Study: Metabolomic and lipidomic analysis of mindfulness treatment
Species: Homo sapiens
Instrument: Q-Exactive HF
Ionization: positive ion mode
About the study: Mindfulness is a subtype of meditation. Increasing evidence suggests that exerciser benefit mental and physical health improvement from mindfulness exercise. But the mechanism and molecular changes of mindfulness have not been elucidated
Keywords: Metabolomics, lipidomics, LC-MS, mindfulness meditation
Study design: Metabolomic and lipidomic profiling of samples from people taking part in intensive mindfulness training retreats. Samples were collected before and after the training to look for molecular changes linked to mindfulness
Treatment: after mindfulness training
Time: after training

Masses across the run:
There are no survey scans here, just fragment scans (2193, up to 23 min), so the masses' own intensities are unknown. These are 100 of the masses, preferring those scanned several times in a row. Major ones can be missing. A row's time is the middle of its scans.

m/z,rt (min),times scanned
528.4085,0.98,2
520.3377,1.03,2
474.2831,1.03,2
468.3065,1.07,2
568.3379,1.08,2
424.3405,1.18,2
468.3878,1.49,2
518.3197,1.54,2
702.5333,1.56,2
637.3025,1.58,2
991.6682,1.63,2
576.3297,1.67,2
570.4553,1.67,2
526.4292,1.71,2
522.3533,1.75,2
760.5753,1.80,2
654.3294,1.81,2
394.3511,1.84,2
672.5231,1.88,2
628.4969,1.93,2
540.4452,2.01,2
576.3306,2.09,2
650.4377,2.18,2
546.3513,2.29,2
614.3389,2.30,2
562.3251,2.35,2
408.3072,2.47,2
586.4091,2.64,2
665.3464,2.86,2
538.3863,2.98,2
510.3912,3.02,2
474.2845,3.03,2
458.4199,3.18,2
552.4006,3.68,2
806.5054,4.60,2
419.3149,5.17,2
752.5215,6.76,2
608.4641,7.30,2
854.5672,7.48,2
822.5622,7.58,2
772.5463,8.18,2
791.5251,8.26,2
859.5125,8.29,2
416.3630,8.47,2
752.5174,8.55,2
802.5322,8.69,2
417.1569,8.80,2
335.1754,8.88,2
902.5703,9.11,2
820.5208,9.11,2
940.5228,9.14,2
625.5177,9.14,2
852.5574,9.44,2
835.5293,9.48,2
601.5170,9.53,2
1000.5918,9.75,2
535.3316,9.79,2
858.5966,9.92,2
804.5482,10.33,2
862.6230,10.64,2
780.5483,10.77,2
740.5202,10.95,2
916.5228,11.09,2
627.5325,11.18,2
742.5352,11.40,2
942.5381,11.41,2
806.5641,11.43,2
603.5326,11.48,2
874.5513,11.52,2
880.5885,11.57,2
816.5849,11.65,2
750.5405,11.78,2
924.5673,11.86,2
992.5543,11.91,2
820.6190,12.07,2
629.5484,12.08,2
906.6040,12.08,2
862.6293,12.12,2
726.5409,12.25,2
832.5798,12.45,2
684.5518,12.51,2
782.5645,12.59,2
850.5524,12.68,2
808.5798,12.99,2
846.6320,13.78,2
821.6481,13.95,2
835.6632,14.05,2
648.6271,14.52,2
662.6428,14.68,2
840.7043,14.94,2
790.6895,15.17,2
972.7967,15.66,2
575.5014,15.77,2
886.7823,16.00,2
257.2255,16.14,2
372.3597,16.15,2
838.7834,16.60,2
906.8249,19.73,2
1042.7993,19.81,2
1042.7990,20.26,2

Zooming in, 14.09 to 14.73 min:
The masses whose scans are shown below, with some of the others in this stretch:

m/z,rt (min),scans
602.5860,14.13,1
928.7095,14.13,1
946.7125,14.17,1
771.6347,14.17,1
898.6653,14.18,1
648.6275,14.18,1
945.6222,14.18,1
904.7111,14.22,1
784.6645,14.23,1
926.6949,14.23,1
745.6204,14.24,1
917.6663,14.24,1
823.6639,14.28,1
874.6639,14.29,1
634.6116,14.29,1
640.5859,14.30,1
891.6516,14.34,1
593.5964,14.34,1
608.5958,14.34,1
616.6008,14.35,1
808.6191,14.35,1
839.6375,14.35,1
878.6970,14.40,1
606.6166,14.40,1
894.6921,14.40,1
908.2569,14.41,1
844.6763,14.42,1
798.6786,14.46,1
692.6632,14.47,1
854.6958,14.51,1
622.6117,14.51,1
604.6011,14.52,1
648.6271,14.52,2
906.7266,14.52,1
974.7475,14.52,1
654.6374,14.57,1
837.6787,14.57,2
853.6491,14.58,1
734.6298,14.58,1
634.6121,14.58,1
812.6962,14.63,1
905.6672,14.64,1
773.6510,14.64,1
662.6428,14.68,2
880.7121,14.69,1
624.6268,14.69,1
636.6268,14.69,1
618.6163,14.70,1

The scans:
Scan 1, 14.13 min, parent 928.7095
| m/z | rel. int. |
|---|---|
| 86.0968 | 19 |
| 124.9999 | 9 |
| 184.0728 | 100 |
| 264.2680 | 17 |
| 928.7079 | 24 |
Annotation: Likely the lipid PC 48:6 (C56H100NO8P, [M+H-H2O]+).
Assigned peaks:
928.7079 precursor
264.2680 C18H34N+
184.0728 C5H15NO4P+
124.9999 C2H6O4P+
86.0968 C5H12N+

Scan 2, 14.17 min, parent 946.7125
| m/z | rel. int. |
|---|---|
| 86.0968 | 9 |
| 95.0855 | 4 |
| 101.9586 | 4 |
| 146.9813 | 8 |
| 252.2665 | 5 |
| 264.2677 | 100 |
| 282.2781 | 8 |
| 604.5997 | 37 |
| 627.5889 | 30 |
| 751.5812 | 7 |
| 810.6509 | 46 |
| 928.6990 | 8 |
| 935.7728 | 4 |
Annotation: The ion is C52H100NO13+. This scan alone may not settle the call.

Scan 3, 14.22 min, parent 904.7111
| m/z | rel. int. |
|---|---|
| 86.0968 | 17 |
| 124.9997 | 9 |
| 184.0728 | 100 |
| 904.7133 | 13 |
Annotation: Ion C54H99NO7P+, likely [M+H]+ of C54H98NO7P; structure open.
Assigned peaks:
904.7133 precursor
184.0728 C5H15NO4P+
124.9997 C2H6O4P+
86.0968 C5H12N+

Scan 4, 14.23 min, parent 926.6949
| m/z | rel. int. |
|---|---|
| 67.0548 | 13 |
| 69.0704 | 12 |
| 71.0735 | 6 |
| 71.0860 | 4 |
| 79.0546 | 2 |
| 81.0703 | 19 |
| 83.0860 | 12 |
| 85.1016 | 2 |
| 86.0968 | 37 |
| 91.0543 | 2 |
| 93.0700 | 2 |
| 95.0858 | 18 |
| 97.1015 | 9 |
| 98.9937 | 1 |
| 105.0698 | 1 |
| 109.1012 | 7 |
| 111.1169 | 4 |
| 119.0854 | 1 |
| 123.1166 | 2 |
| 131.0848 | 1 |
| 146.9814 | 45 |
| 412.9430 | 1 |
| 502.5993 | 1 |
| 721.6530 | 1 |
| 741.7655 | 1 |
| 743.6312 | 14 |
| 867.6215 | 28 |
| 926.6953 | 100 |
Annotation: Elutes with scan 3, and together they fit one molecule, C54H98NO7P, as [M+H]+ there and [M+Na]+ here. Likely the lipid PC O-46:6 (C54H98NO7P, [M+Na]+). Another ion of the same compound would help confirm this.
Assigned peaks:
926.6953 precursor
867.6215 C51H89NaO7P+
146.9814 C2H5NaO4P+
123.1166 C9H15+
111.1169 C8H15+
109.1012 C8H13+
97.1015 C7H13+
95.0858 C7H11+
86.0968 C5H12N+
85.1016 C6H13+
83.0860 C6H11+
81.0703 C6H9+
79.0546 C6H7+
71.0860 C5H11+
69.0704 C5H9+
67.0548 C5H7+

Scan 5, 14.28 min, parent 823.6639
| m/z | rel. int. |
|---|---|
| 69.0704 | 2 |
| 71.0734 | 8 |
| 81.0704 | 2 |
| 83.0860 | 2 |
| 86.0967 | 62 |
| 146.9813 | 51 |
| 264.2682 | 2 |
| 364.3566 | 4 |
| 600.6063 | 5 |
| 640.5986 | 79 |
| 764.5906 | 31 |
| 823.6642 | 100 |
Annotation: Ion C46H93N2NaO6P+, likely [M+Na]+ of C46H93N2O6P; structure open. Likely class: Sphingolipids.
Assigned peaks:
823.6642 precursor
764.5906 C43H84NNaO6P+
640.5986 C41H79NNaO2+
146.9813 C2H5NaO4P+
86.0967 C5H12N+

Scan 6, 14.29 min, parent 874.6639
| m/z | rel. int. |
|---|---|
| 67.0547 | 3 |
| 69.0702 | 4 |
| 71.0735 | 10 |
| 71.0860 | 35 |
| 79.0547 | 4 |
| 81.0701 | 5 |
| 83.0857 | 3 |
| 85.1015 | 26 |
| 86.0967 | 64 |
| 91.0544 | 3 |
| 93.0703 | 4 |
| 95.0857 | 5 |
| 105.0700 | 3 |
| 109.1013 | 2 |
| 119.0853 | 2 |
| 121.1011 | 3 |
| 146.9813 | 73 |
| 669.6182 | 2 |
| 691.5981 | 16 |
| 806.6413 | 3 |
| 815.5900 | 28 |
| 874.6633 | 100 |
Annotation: Tentative composition C50H94NNaO7P+.
Assigned peaks:
874.6633 precursor
815.5900 C47H85NaO7P+
146.9813 C2H5NaO4P+
95.0857 C7H11+
93.0703 C7H9+
86.0967 C5H12N+
85.1015 C6H13+
81.0701 C6H9+
79.0547 C6H7+
71.0860 C5H11+
69.0702 C5H9+
67.0547 C5H7+

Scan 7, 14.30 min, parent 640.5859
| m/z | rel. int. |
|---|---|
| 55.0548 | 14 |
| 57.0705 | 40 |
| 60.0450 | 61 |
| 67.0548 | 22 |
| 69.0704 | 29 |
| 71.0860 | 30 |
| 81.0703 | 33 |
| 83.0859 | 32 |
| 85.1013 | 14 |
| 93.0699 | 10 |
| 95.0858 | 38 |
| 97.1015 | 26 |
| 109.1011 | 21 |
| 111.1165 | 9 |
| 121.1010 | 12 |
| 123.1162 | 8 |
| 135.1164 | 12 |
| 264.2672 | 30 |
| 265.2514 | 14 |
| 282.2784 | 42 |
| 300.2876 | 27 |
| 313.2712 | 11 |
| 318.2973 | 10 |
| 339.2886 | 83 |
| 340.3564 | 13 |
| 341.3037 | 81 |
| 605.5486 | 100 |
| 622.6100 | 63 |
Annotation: The ion is C39H78NO5+.
Assigned peaks:
605.5486 C39H73O4+
340.3564 C22H46NO+
339.2886 C21H39O3+
282.2784 C18H36NO+
135.1164 C10H15+
123.1162 C9H15+
121.1010 C9H13+
111.1165 C8H15+
109.1011 C8H13+
97.1015 C7H13+
95.0858 C7H11+
93.0699 C7H9+
85.1013 C6H13+
83.0859 C6H11+
81.0703 C6H9+
71.0860 C5H11+
69.0704 C5H9+
67.0548 C5H7+
57.0705 C4H9+
55.0548 C4H7+

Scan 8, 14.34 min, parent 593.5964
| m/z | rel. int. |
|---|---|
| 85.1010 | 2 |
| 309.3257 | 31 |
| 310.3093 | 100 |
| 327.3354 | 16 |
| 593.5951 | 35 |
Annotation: The ion is C38H77N2O2+.

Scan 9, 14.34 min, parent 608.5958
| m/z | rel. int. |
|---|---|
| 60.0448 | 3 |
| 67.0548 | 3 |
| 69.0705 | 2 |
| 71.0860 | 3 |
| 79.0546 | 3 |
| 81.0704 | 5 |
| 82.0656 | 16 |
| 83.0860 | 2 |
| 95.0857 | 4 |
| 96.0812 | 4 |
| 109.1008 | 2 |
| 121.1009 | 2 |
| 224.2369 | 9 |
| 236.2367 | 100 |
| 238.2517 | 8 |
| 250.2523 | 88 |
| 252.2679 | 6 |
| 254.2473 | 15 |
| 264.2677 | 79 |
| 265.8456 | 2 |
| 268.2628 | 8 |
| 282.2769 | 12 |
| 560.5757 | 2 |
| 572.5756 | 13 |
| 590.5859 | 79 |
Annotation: Ion C39H78NO3+, likely [M+H]+ of C39H77NO3; structure open.
Assigned peaks:
590.5859 C39H76NO2+
572.5756 C39H74NO+
268.2628 C17H34NO+
264.2677 C18H34N+
254.2473 C16H32NO+
252.2679 C17H34N+
250.2523 C17H32N+
236.2367 C16H30N+
224.2369 C15H30N+
82.0656 C5H8N+
81.0704 C6H9+

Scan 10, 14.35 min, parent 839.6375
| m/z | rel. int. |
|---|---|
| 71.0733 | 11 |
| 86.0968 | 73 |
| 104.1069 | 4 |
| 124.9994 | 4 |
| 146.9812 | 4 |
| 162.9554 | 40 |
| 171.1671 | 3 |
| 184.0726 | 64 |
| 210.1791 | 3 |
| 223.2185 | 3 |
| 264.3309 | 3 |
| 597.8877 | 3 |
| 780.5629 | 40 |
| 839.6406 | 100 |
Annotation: Elutes with scan 5, and the two masses fit one molecule, C46H93N2O6P, as [M+Na]+ there and [M+K]+ here. Going by this scan only: Low-mass fragments fit 104.1069 C5H14NO+, 86.0968 C5H12N+. No confident formula. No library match.

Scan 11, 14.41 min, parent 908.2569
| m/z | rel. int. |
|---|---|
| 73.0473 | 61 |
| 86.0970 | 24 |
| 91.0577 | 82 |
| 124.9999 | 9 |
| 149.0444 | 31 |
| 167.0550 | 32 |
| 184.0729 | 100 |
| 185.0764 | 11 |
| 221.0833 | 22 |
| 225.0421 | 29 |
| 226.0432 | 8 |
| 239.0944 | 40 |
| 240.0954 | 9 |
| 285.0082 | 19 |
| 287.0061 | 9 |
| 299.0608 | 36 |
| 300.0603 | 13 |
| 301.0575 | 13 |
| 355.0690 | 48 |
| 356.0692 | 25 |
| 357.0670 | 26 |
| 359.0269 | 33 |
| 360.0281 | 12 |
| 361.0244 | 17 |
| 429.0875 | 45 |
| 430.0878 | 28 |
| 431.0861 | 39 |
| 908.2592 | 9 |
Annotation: Reads as siloxane background ion.

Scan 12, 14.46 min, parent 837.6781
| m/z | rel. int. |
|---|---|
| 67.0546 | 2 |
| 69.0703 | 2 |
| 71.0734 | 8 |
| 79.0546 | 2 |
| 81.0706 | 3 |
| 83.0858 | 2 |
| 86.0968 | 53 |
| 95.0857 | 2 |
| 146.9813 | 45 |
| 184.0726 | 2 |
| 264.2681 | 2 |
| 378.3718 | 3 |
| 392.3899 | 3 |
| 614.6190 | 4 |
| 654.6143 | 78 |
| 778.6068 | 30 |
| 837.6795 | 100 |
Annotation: Likely the lipid SM 42:1;O2 (C47H95N2O6P, [M+Na]+).
Assigned peaks:
837.6795 precursor
778.6068 C44H86NNaO6P+
654.6143 C42H81NNaO2+
614.6190 C40H81NNaO+
146.9813 C2H5NaO4P+
86.0968 C5H12N+

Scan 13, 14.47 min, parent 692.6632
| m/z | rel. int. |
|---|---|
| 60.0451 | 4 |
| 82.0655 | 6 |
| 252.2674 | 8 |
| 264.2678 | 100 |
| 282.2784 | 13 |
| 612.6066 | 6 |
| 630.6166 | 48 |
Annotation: Low-mass fragments fit 82.0655 C5H8N+. Ranked ion formulas (unconfirmed): C43H86N3O3+ 0.21. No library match.

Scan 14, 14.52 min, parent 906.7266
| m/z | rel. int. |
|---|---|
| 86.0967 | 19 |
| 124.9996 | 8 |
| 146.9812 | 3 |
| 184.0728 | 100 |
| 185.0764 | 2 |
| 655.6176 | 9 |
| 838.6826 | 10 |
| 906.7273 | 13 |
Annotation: Ion C54H101NO7P+, likely [M+H]+ of C54H100NO7P; structure open.
Assigned peaks:
906.7273 precursor
838.6826 C53H93NO4P+
655.6176 C41H84O3P+
184.0728 C5H15NO4P+
124.9996 C2H6O4P+
86.0967 C5H12N+

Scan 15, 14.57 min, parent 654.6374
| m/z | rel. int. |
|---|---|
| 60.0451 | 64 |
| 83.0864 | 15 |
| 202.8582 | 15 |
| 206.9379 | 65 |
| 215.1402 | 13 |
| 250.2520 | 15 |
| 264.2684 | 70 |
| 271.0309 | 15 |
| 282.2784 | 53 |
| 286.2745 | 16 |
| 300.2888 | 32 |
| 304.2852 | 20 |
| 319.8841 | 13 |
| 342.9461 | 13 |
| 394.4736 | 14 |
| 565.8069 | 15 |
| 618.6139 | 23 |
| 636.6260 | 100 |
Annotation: The ion is C41H84NO4+.

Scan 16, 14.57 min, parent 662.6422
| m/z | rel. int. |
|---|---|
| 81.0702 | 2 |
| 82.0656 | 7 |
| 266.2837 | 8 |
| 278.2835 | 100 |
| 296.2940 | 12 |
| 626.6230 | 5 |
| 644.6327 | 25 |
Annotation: Tentatively the lipid Cer 43:2;O2 (C43H83NO3, [M+H]+).
Assigned peaks:
644.6327 C43H82NO2+
626.6230 C43H80NO+
296.2940 C19H38NO+
278.2835 C19H36N+
266.2837 C18H36N+
82.0656 C5H8N+

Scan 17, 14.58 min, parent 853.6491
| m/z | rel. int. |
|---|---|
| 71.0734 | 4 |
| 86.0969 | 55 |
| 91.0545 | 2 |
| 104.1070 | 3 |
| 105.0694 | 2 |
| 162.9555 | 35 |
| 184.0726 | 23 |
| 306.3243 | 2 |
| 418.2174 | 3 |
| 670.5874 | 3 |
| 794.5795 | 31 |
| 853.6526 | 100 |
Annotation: Neutral losses: C3H9N to 794.5795. Low-mass fragments fit 104.1070 C5H14NO+, 86.0969 C5H12N+. No confident formula. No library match.

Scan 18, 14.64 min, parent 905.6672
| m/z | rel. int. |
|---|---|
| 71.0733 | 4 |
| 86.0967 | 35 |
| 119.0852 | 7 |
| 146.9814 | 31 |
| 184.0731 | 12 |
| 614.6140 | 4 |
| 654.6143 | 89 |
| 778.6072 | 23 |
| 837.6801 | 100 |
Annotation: Low-mass fragments fit 119.0852 C9H11+, 86.0967 C5H12N+. No confident formula. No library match.

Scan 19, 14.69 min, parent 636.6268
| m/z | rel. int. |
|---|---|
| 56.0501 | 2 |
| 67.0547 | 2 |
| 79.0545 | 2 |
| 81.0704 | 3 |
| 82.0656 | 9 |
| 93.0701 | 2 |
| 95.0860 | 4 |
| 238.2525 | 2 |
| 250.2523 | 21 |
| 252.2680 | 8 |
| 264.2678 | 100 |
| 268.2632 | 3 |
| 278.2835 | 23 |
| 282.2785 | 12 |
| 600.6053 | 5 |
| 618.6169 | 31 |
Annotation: Cer 18:1;O2/23:0, C41H81NO3, [M+H]+; ceramide by its class-specific fragments.
Assigned peaks:
618.6169 C41H80NO2+
282.2785 C18H36NO+
278.2835 C19H36N+
264.2678 C18H34N+
252.2680 C17H34N+
250.2523 C17H32N+
82.0656 C5H8N+

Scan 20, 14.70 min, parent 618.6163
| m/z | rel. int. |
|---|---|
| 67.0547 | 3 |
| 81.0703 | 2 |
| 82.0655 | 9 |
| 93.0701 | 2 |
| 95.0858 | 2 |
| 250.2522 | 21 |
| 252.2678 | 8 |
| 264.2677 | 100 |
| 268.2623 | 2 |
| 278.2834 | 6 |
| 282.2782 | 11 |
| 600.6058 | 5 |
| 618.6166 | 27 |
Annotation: Appears at about the same time as scan 19, and together they fit one molecule, C41H81NO3, as [M+H]+ there and [M+H-H2O]+ here. So this ion is probably C41H80NO2+.
Assigned peaks:
618.6166 precursor
600.6058 C41H78NO+
282.2782 C18H36NO+
278.2834 C19H36N+
264.2677 C18H34N+
252.2678 C17H34N+
250.2522 C17H32N+
82.0655 C5H8N+

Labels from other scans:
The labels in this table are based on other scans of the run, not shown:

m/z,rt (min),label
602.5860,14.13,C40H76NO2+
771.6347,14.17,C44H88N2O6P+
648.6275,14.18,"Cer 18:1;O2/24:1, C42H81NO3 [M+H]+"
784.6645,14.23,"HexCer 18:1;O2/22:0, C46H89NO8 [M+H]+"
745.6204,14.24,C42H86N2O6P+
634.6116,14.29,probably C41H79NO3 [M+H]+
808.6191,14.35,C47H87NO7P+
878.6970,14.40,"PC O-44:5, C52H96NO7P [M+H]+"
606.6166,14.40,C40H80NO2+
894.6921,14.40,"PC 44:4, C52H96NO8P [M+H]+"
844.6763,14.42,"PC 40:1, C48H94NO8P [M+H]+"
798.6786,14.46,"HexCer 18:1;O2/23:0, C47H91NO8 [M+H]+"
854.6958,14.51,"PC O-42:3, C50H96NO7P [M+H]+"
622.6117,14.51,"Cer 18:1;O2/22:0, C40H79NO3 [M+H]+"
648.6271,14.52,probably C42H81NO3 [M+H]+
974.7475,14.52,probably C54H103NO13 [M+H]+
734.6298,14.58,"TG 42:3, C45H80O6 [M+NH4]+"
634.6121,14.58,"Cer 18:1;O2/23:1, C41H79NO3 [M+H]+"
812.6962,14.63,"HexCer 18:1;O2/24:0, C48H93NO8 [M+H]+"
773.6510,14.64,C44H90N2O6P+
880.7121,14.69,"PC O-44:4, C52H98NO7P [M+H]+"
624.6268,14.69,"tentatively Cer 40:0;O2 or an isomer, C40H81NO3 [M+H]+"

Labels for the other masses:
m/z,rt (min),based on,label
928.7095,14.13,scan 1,"likely PC 48:6, C56H100NO8P [M+H-H2O]+"
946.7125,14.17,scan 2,probably C52H100NO13+
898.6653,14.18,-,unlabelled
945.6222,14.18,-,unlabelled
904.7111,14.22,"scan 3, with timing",probably [M+H]+ of the molecule that gives 926.6949 (likely PC O-46:6)
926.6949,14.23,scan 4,"likely PC O-46:6, C54H98NO7P [M+Na]+"
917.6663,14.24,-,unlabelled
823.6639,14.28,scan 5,probably C46H93N2O6P [M+Na]+
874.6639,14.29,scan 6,tentatively C50H94NNaO7P+
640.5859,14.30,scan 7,C39H78NO5+
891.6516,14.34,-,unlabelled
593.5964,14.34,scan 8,probably C38H77N2O2+
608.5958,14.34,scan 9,probably C39H77NO3 [M+H]+
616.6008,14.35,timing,probably [M+H-H2O]+ of the molecule that gives 634.6116 (C41H79NO3)
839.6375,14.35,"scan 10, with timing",probably [M+K]+ of the molecule that gives 823.6639 (C46H93N2O6P)
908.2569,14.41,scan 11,probably a siloxane background ion
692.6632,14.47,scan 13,unlabelled
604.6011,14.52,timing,probably [M+H-H2O]+ of the molecule that gives 622.6117 (Cer 18:1;O2/22:0)
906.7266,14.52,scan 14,probably C54H100NO7P [M+H]+
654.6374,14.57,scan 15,probably C41H84NO4+
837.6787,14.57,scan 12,"likely SM 42:1;O2, C47H95N2O6P [M+Na]+"
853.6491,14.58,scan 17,unlabelled
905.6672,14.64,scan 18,unlabelled
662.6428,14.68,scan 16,"tentatively Cer 43:2;O2, C43H83NO3 [M+H]+"
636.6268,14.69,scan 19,"Cer 18:1;O2/23:0, C41H81NO3 [M+H]+"
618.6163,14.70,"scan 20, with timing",probably [M+H-H2O]+ of the molecule that gives 636.6268 (Cer 18:1;O2/23:0)

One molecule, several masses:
- At 14.23 min, 2 masses probably come from one molecule, likely PC O-46:6 (C54H98NO7P): 926.6949 [M+Na]+ and 904.7111 [M+H]+.
- At 14.28 min, 2 masses probably come from one molecule, C46H93N2O6P: 823.6639 [M+Na]+ and 839.6375 [M+K]+.
- At 14.29 min, 2 masses probably come from one molecule, C41H79NO3: 634.6116 [M+H]+ and 616.6008 [M+H-H2O]+.
- At 14.51 min, 2 masses probably come from one molecule, Cer 18:1;O2/22:0 (C40H79NO3): 622.6117 [M+H]+ and 604.6011 [M+H-H2O]+.
- At 14.69 min, 2 masses probably come from one molecule, Cer 18:1;O2/23:0 (C41H81NO3): 636.6268 [M+H]+ and 618.6163 [M+H-H2O]+.